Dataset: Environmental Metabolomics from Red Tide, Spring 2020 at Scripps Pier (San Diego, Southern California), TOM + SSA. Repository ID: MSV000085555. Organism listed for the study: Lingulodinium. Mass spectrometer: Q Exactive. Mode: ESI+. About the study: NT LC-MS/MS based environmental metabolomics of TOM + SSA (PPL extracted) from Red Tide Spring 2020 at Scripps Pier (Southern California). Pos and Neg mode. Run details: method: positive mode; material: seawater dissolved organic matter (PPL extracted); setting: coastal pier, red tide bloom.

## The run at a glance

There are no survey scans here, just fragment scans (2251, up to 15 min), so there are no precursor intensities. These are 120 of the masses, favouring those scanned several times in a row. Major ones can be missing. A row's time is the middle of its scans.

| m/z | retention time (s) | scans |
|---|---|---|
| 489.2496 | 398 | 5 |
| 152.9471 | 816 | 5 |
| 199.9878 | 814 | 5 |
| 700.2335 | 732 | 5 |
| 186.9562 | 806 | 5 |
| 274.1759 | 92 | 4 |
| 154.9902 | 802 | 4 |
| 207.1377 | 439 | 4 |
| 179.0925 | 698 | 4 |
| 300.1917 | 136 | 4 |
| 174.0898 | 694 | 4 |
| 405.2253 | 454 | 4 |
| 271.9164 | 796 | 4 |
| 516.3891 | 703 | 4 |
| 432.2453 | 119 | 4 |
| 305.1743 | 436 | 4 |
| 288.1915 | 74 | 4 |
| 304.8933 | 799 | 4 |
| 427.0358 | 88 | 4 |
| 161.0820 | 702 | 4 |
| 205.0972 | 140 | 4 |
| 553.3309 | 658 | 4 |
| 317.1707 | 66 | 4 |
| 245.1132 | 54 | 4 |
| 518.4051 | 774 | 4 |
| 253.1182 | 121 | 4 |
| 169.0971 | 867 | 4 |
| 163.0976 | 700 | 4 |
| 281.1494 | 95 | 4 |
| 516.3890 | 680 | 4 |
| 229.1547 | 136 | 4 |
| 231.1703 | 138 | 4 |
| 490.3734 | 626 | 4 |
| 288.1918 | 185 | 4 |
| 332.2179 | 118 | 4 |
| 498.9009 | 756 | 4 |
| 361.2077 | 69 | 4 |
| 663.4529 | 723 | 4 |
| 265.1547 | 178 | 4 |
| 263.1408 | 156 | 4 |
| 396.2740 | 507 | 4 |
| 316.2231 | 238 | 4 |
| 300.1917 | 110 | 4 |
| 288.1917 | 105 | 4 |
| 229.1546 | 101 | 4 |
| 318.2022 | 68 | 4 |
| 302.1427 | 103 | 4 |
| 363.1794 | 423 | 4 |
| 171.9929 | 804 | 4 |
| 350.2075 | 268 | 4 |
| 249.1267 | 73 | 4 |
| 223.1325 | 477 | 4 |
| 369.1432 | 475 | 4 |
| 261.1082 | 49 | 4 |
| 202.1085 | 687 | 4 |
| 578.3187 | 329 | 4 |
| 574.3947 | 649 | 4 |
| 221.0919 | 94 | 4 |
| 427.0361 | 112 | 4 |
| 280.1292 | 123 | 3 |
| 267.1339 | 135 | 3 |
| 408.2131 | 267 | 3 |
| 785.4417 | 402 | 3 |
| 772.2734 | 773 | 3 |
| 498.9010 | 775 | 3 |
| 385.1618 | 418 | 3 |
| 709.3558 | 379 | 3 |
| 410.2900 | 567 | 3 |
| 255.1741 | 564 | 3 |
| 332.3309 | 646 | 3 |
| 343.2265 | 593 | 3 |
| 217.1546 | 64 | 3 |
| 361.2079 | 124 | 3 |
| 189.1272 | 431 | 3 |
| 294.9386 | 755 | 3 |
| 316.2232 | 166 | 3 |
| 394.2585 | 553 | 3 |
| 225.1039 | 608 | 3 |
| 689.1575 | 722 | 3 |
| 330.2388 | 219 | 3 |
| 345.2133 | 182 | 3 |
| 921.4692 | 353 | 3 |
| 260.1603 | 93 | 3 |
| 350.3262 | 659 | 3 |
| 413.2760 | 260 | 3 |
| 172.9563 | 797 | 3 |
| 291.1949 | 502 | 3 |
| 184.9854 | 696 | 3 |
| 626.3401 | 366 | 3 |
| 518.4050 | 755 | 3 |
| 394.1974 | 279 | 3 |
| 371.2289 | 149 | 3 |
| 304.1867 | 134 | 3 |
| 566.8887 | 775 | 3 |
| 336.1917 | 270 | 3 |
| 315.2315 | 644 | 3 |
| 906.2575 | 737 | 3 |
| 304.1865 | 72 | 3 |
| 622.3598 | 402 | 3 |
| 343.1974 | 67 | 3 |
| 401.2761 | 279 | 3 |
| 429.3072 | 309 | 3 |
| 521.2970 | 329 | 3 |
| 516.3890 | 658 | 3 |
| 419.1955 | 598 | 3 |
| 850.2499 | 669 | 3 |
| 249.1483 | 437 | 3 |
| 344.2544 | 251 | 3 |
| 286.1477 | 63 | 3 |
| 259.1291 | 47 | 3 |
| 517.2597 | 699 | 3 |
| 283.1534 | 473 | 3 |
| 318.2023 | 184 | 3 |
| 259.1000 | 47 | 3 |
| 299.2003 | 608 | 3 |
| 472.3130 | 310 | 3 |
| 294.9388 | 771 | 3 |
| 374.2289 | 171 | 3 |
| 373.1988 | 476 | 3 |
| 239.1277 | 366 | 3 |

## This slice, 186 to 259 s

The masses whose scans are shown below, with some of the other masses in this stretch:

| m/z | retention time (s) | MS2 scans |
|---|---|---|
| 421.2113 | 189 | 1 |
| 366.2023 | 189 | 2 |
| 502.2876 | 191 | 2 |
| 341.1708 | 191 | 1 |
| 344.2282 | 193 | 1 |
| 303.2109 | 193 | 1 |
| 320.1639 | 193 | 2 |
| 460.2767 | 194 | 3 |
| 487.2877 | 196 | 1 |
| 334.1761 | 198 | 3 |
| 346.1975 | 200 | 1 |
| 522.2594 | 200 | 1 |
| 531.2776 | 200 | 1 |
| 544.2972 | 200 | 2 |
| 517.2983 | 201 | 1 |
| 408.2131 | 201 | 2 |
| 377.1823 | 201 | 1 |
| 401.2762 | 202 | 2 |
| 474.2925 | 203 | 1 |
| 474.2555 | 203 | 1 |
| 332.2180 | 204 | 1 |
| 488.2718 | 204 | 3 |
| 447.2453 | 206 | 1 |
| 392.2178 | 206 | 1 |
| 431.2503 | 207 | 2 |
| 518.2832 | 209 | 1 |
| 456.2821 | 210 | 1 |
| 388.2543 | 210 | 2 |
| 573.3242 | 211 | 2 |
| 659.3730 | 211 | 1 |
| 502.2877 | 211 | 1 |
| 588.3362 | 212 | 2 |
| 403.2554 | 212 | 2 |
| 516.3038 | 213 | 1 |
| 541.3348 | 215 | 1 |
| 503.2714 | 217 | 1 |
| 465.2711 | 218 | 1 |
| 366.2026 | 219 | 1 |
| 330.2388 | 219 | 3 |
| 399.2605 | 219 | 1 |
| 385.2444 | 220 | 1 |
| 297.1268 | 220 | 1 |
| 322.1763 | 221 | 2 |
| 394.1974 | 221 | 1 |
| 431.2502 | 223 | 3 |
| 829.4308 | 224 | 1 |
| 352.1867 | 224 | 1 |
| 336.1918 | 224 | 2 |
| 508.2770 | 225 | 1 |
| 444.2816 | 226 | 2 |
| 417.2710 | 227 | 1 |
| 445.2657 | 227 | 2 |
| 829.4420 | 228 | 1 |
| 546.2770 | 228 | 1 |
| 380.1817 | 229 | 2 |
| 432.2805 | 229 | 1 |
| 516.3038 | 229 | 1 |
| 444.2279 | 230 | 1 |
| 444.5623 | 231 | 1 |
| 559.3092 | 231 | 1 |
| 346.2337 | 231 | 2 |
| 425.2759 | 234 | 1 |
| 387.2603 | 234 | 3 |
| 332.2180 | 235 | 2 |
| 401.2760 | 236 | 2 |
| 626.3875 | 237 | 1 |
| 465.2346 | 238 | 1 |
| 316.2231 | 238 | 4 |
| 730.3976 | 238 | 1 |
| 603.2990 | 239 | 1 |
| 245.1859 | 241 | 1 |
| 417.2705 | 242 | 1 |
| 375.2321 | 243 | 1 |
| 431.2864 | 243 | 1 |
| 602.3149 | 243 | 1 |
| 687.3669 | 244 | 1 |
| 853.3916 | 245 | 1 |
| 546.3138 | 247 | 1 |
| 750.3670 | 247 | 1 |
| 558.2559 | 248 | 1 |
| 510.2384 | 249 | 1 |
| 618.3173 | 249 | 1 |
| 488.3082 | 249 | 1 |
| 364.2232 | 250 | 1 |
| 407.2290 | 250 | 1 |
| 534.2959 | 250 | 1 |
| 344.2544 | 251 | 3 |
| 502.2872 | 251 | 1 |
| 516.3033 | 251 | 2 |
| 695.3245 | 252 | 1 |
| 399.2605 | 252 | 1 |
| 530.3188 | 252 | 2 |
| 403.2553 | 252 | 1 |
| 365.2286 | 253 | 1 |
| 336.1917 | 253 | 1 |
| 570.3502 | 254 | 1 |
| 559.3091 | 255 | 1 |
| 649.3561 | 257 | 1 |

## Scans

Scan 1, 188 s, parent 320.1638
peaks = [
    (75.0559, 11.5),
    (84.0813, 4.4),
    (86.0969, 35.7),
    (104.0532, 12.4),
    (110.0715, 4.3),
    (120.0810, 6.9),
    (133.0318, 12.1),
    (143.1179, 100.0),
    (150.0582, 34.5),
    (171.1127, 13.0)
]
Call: Fragment formulas: 143.1179 C7H15N2O+, 86.0969 C5H12N+. Level 3: related to the [M+H]+ ion of Leu-met, CSCCC(NC(=O)C(N)CC(C)C)C(=O)O, with +C2H3NO (+57.0215 Da). Likely C13H25N3O4S, observed as [M+H]+. Treat the relationship as a lead only.

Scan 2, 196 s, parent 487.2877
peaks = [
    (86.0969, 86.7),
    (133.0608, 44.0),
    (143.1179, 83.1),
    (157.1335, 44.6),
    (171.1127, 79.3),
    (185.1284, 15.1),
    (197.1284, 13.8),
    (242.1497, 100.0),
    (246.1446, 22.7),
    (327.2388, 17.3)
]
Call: Likely formula C21H38N6O7 ([M+H]+, ion C21H39N6O7+). Estimated probability 0.99.

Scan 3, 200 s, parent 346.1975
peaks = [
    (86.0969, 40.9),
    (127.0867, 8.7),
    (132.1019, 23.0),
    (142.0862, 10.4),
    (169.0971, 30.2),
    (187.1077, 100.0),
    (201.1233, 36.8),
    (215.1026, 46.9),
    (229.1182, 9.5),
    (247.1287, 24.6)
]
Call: Likely formula C15H27N3O6 ([M+H]+, ion C15H28N3O6+). Estimated probability 1.00.
Candidates for C15H27N3O6 [M+H]+, with the chance of each: Val-Asp-Ile, CCC(C)C(NC(=O)C(CC(=O)O)NC(=O)C(N)C(C)C)C(=O)O 0.06 | Asp-Val-Ile, CCC(C)C(NC(=O)C(NC(=O)C(N)CC(=O)O)C(C)C)C(=O)O 0.04 | Leu-Asp-Val, CC(C)CC(N)C(=O)NC(CC(=O)O)C(=O)NC(C(=O)O)C(C)C 0.04 | Val-Asp-Leu, CC(C)CC(NC(=O)C(CC(=O)O)NC(=O)C(N)C(C)C)C(=O)O 0.03 | Asp-Val-Leu, CC(C)CC(NC(=O)C(NC(=O)C(N)CC(=O)O)C(C)C)C(=O)O 0.03 | none of these 0.80

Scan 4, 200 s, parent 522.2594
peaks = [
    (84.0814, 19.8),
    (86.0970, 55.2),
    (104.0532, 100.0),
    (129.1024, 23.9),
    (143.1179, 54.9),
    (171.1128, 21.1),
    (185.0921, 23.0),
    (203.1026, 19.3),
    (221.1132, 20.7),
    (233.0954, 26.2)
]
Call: Fragments: 143.1179 C7H15N2O+, 104.0532 C4H10NS+, 86.0970 C5H12N+. Likely formula C21H39N5O8S ([M+H]+, ion C21H40N5O8S+). Estimated probability 0.99.

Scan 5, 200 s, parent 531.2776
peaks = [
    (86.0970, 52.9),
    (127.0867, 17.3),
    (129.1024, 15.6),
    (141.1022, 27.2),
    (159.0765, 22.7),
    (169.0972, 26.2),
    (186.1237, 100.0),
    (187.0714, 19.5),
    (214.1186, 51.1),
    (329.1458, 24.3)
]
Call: Likely formula C22H38N6O9 ([M+H]+, ion C22H39N6O9+). Estimated probability 0.96.

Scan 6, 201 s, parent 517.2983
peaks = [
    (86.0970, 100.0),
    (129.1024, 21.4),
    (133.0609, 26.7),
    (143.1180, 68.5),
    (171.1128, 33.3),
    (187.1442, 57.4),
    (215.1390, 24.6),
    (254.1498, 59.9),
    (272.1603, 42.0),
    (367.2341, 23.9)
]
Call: Likely formula C22H40N6O8 ([M+H]+, ion C22H41N6O8+). Estimated probability 0.93.

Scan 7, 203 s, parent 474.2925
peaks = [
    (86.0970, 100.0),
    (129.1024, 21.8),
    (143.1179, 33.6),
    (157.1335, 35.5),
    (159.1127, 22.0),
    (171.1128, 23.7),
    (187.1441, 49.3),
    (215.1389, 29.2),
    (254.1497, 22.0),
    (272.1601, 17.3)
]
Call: Likely formula C21H39N5O7 ([M+H]+, ion C21H40N5O7+). Estimated probability 0.91.

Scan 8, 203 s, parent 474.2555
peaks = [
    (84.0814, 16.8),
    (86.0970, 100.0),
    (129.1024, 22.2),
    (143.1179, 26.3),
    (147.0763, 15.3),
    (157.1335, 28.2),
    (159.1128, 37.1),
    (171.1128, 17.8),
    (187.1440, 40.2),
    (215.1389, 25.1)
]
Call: Likely formula C20H35N5O8 ([M+H]+, ion C20H36N5O8+). Estimated probability 0.93.

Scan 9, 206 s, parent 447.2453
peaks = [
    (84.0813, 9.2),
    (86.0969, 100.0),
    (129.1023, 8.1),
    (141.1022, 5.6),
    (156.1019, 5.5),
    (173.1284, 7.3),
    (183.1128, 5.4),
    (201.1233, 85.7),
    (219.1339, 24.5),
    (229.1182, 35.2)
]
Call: Likely formula C19H34N4O8 ([M+H]+, ion C19H35N4O8+). Estimated probability 0.96. Class: Polypeptides.

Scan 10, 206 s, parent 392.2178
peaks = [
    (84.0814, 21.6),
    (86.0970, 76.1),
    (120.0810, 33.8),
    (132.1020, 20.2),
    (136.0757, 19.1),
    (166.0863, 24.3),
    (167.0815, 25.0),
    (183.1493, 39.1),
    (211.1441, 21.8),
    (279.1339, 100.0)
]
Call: Likely formula C20H29N3O5 ([M+H]+, ion C20H30N3O5+). Estimated probability 1.00.

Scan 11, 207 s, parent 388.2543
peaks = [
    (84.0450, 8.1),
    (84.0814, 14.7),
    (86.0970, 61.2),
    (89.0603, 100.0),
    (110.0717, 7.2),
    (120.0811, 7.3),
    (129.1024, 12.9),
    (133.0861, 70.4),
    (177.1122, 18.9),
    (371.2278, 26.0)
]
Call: The ion is C16H38NO9+. Estimated probability 0.99.

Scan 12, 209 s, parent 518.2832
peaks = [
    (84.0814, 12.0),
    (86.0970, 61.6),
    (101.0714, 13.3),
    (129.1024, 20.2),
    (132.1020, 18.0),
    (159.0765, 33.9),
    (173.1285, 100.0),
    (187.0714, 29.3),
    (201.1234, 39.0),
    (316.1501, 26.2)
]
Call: Likely formula C22H39N5O9 ([M+H]+, ion C22H40N5O9+). Estimated probability 0.97.

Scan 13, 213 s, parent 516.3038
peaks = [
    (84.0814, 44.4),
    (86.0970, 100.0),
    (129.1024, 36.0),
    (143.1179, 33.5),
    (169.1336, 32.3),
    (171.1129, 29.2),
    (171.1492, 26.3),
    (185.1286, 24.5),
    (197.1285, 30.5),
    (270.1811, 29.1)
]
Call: Likely formula C23H41N5O8 ([M+H]+, ion C23H42N5O8+). This scan alone may not settle the call. Estimated probability 0.86.

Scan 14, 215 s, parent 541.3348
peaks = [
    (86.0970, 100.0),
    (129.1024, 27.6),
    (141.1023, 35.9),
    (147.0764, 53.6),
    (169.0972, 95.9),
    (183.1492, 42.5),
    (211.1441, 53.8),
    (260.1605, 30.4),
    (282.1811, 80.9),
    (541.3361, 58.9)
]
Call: Assigned product ions: 282.1811 C14H24N3O3+, 169.0972 C8H13N2O2+, 86.0970 C5H12N+. Likely formula C25H44N6O7 ([M+H]+, ion C25H45N6O7+). Estimated probability 0.97.

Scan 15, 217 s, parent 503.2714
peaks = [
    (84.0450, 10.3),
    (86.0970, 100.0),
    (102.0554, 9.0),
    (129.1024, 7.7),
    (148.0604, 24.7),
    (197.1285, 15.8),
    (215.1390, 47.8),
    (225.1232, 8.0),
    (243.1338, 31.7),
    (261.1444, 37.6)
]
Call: [M+H]+ of C22H38N4O9; a weak lead is CC(C)CC(N)C(=O)NC(CCC(=O)O)C(=O)NC(CCC(=O)O)C(=O)NC(CC(C)C)C(=O)O or something close to it. Estimated probability 0.52.
Candidates for C22H38N4O9 [M+H]+, with the chance of each: CC(C)CC(N)C(=O)NC(CCC(=O)O)C(=O)NC(CCC(=O)O)C(=O)NC(CC(C)C)C(=O)O 0.34 | none of these 0.66

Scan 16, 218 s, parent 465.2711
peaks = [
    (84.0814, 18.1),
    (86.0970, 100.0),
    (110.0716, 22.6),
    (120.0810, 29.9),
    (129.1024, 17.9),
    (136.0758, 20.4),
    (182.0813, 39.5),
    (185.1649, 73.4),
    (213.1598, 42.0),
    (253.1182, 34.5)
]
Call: Best ion formula, uncertain: C23H37N4O6+. Estimated probability 0.62. Class: Polypeptides.

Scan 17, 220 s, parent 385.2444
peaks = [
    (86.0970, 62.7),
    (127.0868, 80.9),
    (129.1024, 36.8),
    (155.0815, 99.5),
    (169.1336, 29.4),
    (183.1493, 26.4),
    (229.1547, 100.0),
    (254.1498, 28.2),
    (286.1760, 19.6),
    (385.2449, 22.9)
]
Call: Fragment formulas: 229.1547 C11H21N2O3+, 155.0815 C7H11N2O2+, 127.0868 C6H11N2O+, 86.0970 C5H12N+. Likely formula C18H32N4O5 ([M+H]+, ion C18H33N4O5+). Estimated probability 0.95. Class: Polypeptides.
Candidates for C18H32N4O5 [M+H]+, with the chance of each: CC(C)CC(N)C(=O)NCC(=O)N1CCCC1C(=O)NC(C(=O)O)C(C)C (in silico) 0.09 | CCC(C)C(N)C(=O)NCC(=O)N1CCCC1C(=O)NC(C(=O)O)C(C)C (in silico) 0.06 | none of these 0.85

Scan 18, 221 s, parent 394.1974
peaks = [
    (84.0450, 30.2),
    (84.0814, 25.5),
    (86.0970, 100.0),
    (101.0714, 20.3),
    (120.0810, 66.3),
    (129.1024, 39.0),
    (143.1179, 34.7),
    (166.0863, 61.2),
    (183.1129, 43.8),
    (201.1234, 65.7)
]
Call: Formula C19H27N3O6, ion [M+H]+. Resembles Glu-Val-Phe (CC(C)C(NC(=O)C(N)CCC(=O)O)C(=O)NC(Cc1ccccc1)C(=O)O) but not peak for peak; possibly an isomer.

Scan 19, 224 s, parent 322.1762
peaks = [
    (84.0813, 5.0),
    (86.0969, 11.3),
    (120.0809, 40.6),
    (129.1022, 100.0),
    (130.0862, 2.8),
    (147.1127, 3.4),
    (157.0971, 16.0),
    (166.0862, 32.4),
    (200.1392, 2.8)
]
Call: Likely formula C16H23N3O4 ([M+H]+, ion C16H24N3O4+). Estimated probability 1.00.

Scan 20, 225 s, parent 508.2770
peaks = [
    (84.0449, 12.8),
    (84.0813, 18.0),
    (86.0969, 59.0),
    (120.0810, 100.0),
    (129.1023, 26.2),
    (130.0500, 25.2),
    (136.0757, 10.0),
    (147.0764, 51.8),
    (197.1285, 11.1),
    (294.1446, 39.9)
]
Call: Likely formula C24H37N5O7 ([M+H]+, ion C24H38N5O7+). Estimated probability 0.99.

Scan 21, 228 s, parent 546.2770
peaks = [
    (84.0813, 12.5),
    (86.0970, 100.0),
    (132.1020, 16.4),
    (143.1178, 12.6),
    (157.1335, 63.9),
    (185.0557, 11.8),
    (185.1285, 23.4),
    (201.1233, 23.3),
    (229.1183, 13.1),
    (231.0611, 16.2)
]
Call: Peaks explained: 231.0611 C8H11N2O6+, 201.1233 C9H17N2O3+, 185.1285 C9H17N2O2+, 157.1335 C8H17N2O+, 132.1020 C6H14NO2+, 86.0970 C5H12N+. Likely formula C23H39N5O10 ([M+H]+, ion C23H40N5O10+). Estimated probability 1.00.

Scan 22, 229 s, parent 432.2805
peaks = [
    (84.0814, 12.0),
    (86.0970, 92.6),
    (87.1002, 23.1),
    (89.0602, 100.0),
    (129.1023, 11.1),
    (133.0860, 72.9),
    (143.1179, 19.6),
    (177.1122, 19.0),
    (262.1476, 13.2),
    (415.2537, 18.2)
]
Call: The ion is C18H42NO10+. Estimated probability 1.00.

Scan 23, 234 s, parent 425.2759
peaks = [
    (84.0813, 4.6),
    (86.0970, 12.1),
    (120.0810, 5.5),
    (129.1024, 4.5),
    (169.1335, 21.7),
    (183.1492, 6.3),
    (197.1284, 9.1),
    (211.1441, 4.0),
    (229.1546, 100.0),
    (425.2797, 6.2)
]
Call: Likely formula C21H36N4O5 ([M+H]+, ion C21H37N4O5+). Estimated probability 0.95.
Candidates for C21H36N4O5 [M+H]+, with the chance of each: CCC(C)C(NC(=O)C1CCCN1C(=O)C(NC(=O)C1CCCN1)C(C)C)C(=O)O (in silico) 0.09 | CC(C)CC(NC(=O)C1CCCN1C(=O)C(NC(=O)C1CCCN1)C(C)C)C(=O)O (in silico) 0.04 | none of these 0.87

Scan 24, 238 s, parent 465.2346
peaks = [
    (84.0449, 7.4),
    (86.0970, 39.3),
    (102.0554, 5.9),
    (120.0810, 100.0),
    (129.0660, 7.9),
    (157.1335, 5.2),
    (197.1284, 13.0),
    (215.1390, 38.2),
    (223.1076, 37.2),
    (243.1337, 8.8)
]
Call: The ion is C22H33N4O7+. Estimated probability 0.95.

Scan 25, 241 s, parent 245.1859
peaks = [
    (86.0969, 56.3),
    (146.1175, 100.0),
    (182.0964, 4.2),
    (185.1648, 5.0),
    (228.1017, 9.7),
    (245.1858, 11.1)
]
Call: Peaks explained: 185.1648 C10H21N2O+, 146.1175 C7H16NO2+, 86.0969 C5H12N+. Likely formula C12H24N2O3 ([M+H]+, ion C12H25N2O3+). Estimated probability 0.99. Class: Carboxylic acids and derivatives.
Candidates for C12H24N2O3 [M+H]+, with the chance of each: COC(=O)C(CC(C)C)NC(=O)C(N)C(C)C 0.12 | none of these 0.88

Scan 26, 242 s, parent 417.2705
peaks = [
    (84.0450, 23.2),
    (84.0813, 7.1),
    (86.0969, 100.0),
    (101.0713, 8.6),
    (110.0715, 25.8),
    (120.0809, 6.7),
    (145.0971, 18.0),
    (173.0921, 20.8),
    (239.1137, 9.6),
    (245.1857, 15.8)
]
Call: Fragment formulas: 110.0715 C5H8N3+, 86.0969 C5H12N+. Likely formula C19H36N4O6 ([M+H]+, ion C19H37N4O6+). Estimated probability 0.97.

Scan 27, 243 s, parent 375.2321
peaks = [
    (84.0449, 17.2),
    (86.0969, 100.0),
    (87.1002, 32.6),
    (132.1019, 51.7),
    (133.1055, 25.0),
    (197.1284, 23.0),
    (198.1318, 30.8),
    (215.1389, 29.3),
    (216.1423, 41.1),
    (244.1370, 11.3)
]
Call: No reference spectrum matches. Candidate ion formulas, none certain: C18H35N2O4S+ 0.32. Low-mass fragments fit 132.1019 C6H14NO2+, 86.0969 C5H12N+, 84.0449 C4H6NO+. Commonly read as 86.0969 (leucine or isoleucine immonium), 84.0449 (glutamate or glutamine fragment), though other structures fit.

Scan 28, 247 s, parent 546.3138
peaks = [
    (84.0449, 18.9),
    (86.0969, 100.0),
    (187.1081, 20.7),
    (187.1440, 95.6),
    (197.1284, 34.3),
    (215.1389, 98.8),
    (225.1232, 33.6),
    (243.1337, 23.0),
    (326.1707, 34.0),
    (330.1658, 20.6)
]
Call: Assigned product ions: 215.1389 C10H19N2O3+, 197.1284 C10H17N2O2+, 187.1440 C9H19N2O2+, 86.0969 C5H12N+. Likely formula C24H43N5O9 ([M+H]+, ion C24H44N5O9+). Estimated probability 0.95.

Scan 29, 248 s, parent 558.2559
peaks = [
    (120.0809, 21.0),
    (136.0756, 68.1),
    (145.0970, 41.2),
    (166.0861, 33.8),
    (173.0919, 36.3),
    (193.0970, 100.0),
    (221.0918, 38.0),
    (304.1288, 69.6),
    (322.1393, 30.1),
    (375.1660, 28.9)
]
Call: Likely formula C27H35N5O8 ([M+H]+, ion C27H36N5O8+). Estimated probability 0.98.
Candidates for C27H35N5O8 [M+H]+, with the chance of each: CC(NC(=O)C(NC(=O)C(Cc1ccc(O)cc1)NC(=O)CN)C(C)O)C(=O)NC(Cc1ccccc1)C(=O)O (in silico) 0.21 | none of these 0.79

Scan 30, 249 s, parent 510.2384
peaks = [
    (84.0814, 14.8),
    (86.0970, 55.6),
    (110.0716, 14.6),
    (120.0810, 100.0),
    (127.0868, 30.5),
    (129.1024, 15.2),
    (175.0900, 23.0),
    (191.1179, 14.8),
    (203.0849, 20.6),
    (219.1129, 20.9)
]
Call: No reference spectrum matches. Formula: undetermined. Low-mass fragments fit 127.0868 C6H11N2O+, 110.0716 C5H8N3+, 86.0970 C5H12N+, 84.0814 C5H10N+. Commonly read as 86.0970 (leucine or isoleucine immonium), though other structures fit.

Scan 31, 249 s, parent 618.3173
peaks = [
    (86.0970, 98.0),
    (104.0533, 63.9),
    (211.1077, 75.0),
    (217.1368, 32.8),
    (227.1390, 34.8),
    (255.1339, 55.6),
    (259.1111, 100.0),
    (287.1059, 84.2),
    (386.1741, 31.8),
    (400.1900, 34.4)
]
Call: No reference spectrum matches. Candidate ion formulas, none certain: C35H44N3O7+ 0.20. Low-mass fragments fit 86.0970 C5H12N+. Commonly read as 86.0970 (leucine or isoleucine immonium), though other structures fit.

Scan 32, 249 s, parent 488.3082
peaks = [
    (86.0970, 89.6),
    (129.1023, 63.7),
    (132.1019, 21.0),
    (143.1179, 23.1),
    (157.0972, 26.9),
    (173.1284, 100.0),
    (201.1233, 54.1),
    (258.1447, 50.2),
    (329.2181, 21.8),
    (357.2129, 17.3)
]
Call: Likely formula C22H41N5O7 ([M+H]+, ion C22H42N5O7+). Estimated probability 0.94.

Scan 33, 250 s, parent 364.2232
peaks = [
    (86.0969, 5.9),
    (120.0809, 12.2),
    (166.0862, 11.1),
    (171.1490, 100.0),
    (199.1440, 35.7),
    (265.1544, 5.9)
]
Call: Assigned product ions: 265.1544 C14H21N2O3+, 199.1440 C10H19N2O2+, 171.1490 C9H19N2O+, 166.0862 C9H12NO2+, 86.0969 C5H12N+. [M+H]+ of C19H29N3O4; probably Val-Val-Phe, CC(C)C(N)C(=O)NC(C(=O)NC(Cc1ccccc1)C(=O)O)C(C)C or a near isomer. Estimated probability 0.75.

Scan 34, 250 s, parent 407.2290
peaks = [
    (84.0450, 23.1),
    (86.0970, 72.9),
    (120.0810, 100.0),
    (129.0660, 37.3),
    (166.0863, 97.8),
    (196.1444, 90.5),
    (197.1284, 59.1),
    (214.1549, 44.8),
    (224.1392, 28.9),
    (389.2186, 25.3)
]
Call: Likely formula C20H30N4O5 ([M+H]+, ion C20H31N4O5+). Estimated probability 1.00.
Candidates for C20H30N4O5 [M+H]+, with the chance of each: Gln-Leu-Phe, CC(C)CC(NC(=O)C(N)CCC(N)=O)C(=O)NC(Cc1ccccc1)C(=O)O 0.43 | Gln-Ile-Phe, CCC(C)C(NC(=O)C(N)CCC(N)=O)C(=O)NC(Cc1ccccc1)C(=O)O 0.12 | none of these 0.45

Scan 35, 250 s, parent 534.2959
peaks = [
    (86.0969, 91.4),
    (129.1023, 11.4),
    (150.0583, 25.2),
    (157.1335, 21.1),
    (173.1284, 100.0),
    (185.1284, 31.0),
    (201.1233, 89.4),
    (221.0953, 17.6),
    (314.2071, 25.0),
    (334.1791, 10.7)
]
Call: Likely formula C23H43N5O7S ([M+H]+, ion C23H44N5O7S+). Estimated probability 1.00.

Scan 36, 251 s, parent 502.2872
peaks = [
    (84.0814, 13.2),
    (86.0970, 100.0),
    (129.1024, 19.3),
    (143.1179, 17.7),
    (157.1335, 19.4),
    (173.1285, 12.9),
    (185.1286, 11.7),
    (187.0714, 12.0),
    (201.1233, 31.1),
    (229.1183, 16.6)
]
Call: Fragments: 201.1233 C9H17N2O3+, 157.1335 C8H17N2O+, 86.0970 C5H12N+. Best ion formula, uncertain: C22H40N5O8+. Estimated probability 0.62.

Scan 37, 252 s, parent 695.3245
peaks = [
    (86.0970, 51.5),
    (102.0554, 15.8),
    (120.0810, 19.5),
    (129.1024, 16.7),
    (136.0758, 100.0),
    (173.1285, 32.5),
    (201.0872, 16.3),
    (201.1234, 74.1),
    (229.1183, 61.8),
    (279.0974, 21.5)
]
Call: Peaks explained: 201.1234 C9H17N2O3+, 136.0758 C8H10NO+. Best ion formula, uncertain: C31H47N6O12+. Estimated probability 0.59.

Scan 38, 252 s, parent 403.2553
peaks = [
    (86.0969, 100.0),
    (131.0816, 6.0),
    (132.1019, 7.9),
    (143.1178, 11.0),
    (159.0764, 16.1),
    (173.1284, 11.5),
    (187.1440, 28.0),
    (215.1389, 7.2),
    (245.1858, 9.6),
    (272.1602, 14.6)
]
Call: Likely formula C18H34N4O6 ([M+H]+, ion C18H35N4O6+). Estimated probability 0.97. Class: Polypeptides.

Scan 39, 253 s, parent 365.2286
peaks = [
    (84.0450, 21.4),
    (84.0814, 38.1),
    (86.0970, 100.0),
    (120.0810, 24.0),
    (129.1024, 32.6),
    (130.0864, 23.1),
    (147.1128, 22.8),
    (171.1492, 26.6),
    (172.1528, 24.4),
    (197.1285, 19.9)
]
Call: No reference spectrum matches. Formula: undetermined. Low-mass fragments fit 171.1492 C9H19N2O+, 147.1128 C6H15N2O2+, 130.0864 C6H12NO2+, 86.0970 C5H12N+, 84.0814 C5H10N+. Commonly read as 86.0970 (leucine or isoleucine immonium), 84.0814 (lysine or pipecolate immonium), though other structures fit.

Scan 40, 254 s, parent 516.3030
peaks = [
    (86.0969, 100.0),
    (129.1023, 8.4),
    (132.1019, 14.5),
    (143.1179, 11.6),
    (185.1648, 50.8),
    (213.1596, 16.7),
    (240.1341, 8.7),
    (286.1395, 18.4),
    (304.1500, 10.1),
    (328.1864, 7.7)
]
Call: Fragments: 286.1395 C12H20N3O5+, 185.1648 C10H21N2O+, 86.0969 C5H12N+. Likely formula C23H41N5O8 ([M+H]+, ion C23H42N5O8+). Estimated probability 0.73.

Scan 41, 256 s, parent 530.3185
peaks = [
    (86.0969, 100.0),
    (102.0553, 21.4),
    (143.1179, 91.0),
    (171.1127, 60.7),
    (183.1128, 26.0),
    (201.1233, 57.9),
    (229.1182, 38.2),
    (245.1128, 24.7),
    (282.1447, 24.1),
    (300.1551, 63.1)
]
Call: Likely formula C24H43N5O8 ([M+H]+, ion C24H44N5O8+). Estimated probability 0.79.

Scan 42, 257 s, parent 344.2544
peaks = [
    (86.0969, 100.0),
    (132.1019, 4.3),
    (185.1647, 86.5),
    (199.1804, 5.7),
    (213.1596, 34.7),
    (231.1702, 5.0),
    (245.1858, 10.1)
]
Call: Assigned product ions: 213.1596 C11H21N2O2+, 185.1647 C10H21N2O+, 86.0969 C5H12N+. [M+H]+ of C17H33N3O4; a weak lead is Val-Leu-Ile, CCC(C)C(NC(=O)C(CC(C)C)NC(=O)C(N)C(C)C)C(=O)O or something close to it. Estimated probability 0.51.

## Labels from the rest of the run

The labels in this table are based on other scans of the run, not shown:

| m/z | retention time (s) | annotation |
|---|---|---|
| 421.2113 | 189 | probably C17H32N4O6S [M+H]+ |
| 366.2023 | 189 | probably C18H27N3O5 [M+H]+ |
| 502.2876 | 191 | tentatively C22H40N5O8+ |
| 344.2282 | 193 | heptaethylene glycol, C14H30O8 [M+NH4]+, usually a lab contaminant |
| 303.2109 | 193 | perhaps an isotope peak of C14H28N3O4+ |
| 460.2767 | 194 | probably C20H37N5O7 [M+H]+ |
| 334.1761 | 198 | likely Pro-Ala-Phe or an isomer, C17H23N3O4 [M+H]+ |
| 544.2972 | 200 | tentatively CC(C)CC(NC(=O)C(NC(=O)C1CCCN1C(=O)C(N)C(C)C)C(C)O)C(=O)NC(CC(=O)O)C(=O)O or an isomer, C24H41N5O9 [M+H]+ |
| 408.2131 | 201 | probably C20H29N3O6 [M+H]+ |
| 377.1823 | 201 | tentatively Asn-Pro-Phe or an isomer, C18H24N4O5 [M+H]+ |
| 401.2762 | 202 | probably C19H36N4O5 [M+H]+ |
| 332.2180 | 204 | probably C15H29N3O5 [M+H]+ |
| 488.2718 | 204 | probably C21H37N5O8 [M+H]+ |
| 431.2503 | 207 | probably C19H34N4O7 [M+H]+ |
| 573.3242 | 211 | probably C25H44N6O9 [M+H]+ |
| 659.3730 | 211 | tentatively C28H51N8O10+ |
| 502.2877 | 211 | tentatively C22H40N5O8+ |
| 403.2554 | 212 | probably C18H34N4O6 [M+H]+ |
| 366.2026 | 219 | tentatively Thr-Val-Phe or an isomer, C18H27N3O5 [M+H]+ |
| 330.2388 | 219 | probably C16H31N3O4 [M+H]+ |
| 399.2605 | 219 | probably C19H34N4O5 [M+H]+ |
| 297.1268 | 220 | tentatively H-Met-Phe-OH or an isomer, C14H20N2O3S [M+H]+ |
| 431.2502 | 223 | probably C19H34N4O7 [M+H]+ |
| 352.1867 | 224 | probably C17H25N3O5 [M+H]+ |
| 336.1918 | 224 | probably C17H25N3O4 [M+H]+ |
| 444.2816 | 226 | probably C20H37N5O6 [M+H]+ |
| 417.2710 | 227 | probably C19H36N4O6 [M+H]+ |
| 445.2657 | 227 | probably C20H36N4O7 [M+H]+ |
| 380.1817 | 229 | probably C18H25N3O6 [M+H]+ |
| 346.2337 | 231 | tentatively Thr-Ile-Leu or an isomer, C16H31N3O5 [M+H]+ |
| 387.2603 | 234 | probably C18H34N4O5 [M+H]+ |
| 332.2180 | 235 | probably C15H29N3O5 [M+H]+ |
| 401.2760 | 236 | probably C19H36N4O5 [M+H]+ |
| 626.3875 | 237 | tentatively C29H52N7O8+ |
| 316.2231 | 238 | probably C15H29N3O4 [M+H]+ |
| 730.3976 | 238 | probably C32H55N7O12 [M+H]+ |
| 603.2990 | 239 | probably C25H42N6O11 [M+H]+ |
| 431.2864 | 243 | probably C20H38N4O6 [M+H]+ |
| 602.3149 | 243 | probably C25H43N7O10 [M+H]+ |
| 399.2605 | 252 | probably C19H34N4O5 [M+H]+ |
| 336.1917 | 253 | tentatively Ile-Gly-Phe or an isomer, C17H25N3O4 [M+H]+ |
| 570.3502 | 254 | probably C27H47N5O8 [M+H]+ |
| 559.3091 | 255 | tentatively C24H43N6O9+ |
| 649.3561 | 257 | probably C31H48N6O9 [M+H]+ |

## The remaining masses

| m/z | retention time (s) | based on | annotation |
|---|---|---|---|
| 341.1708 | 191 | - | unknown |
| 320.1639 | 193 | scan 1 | probably C13H25N3O4S [M+H]+ |
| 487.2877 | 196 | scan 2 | probably C21H38N6O7 [M+H]+ |
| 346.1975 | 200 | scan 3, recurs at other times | probably C15H27N3O6 [M+H]+ (perhaps background, or a peak's tail) |
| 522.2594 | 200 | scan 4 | probably C21H39N5O8S [M+H]+ |
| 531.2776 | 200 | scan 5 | probably C22H38N6O9 [M+H]+ |
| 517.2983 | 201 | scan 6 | probably C22H40N6O8 [M+H]+ |
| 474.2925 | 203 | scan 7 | probably C21H39N5O7 [M+H]+ |
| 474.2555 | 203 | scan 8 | probably C20H35N5O8 [M+H]+ |
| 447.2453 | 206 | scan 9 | probably C19H34N4O8 [M+H]+ |
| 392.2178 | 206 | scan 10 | probably C20H29N3O5 [M+H]+ |
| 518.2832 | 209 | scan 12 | probably C22H39N5O9 [M+H]+ |
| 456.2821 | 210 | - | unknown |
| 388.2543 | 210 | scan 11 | C16H38NO9+ |
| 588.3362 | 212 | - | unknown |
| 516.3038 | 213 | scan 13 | probably C23H41N5O8 [M+H]+ |
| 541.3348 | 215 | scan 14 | probably C25H44N6O7 [M+H]+ |
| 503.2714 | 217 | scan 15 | tentatively CC(C)CC(N)C(=O)NC(CCC(=O)O)C(=O)NC(CCC(=O)O)C(=O)NC(CC(C)C)C(=O)O or an isomer, C22H38N4O9 [M+H]+ |
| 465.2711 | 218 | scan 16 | tentatively C23H37N4O6+ |
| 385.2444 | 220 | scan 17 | probably C18H32N4O5 [M+H]+ |
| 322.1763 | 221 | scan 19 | probably C16H23N3O4 [M+H]+ |
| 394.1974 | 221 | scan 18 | tentatively Glu-Val-Phe or an isomer, C19H27N3O6 [M+H]+ |
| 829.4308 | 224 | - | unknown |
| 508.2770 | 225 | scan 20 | probably C24H37N5O7 [M+H]+ |
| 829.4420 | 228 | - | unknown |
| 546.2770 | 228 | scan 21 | probably C23H39N5O10 [M+H]+ |
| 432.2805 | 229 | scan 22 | C18H42NO10+ |
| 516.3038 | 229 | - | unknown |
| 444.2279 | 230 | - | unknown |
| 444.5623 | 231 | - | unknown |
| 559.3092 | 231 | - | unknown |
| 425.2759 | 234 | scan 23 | probably C21H36N4O5 [M+H]+ |
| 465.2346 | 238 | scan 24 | C22H33N4O7+ |
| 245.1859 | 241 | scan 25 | probably C12H24N2O3 [M+H]+ |
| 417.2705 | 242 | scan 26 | probably C19H36N4O6 [M+H]+ |
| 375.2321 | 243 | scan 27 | unknown |
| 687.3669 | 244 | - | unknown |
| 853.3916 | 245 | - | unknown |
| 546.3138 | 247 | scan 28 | probably C24H43N5O9 [M+H]+ |
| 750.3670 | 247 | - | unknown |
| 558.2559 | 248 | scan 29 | probably C27H35N5O8 [M+H]+ |
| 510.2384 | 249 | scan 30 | unknown |
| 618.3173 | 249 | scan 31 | unknown |
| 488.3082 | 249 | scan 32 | probably C22H41N5O7 [M+H]+ |
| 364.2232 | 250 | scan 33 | likely Val-Val-Phe or an isomer, C19H29N3O4 [M+H]+ |
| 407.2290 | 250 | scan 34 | probably C20H30N4O5 [M+H]+ |
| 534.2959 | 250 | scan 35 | probably C23H43N5O7S [M+H]+ |
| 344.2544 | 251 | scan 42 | tentatively Val-Leu-Ile or an isomer, C17H33N3O4 [M+H]+ |
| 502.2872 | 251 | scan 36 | tentatively C22H40N5O8+ |
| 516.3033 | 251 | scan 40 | probably C23H41N5O8 [M+H]+ |
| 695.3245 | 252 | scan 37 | tentatively C31H47N6O12+ |
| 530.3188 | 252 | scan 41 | probably C24H43N5O8 [M+H]+ |
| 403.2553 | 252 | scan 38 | probably C18H34N4O6 [M+H]+ |
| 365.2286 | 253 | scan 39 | unknown |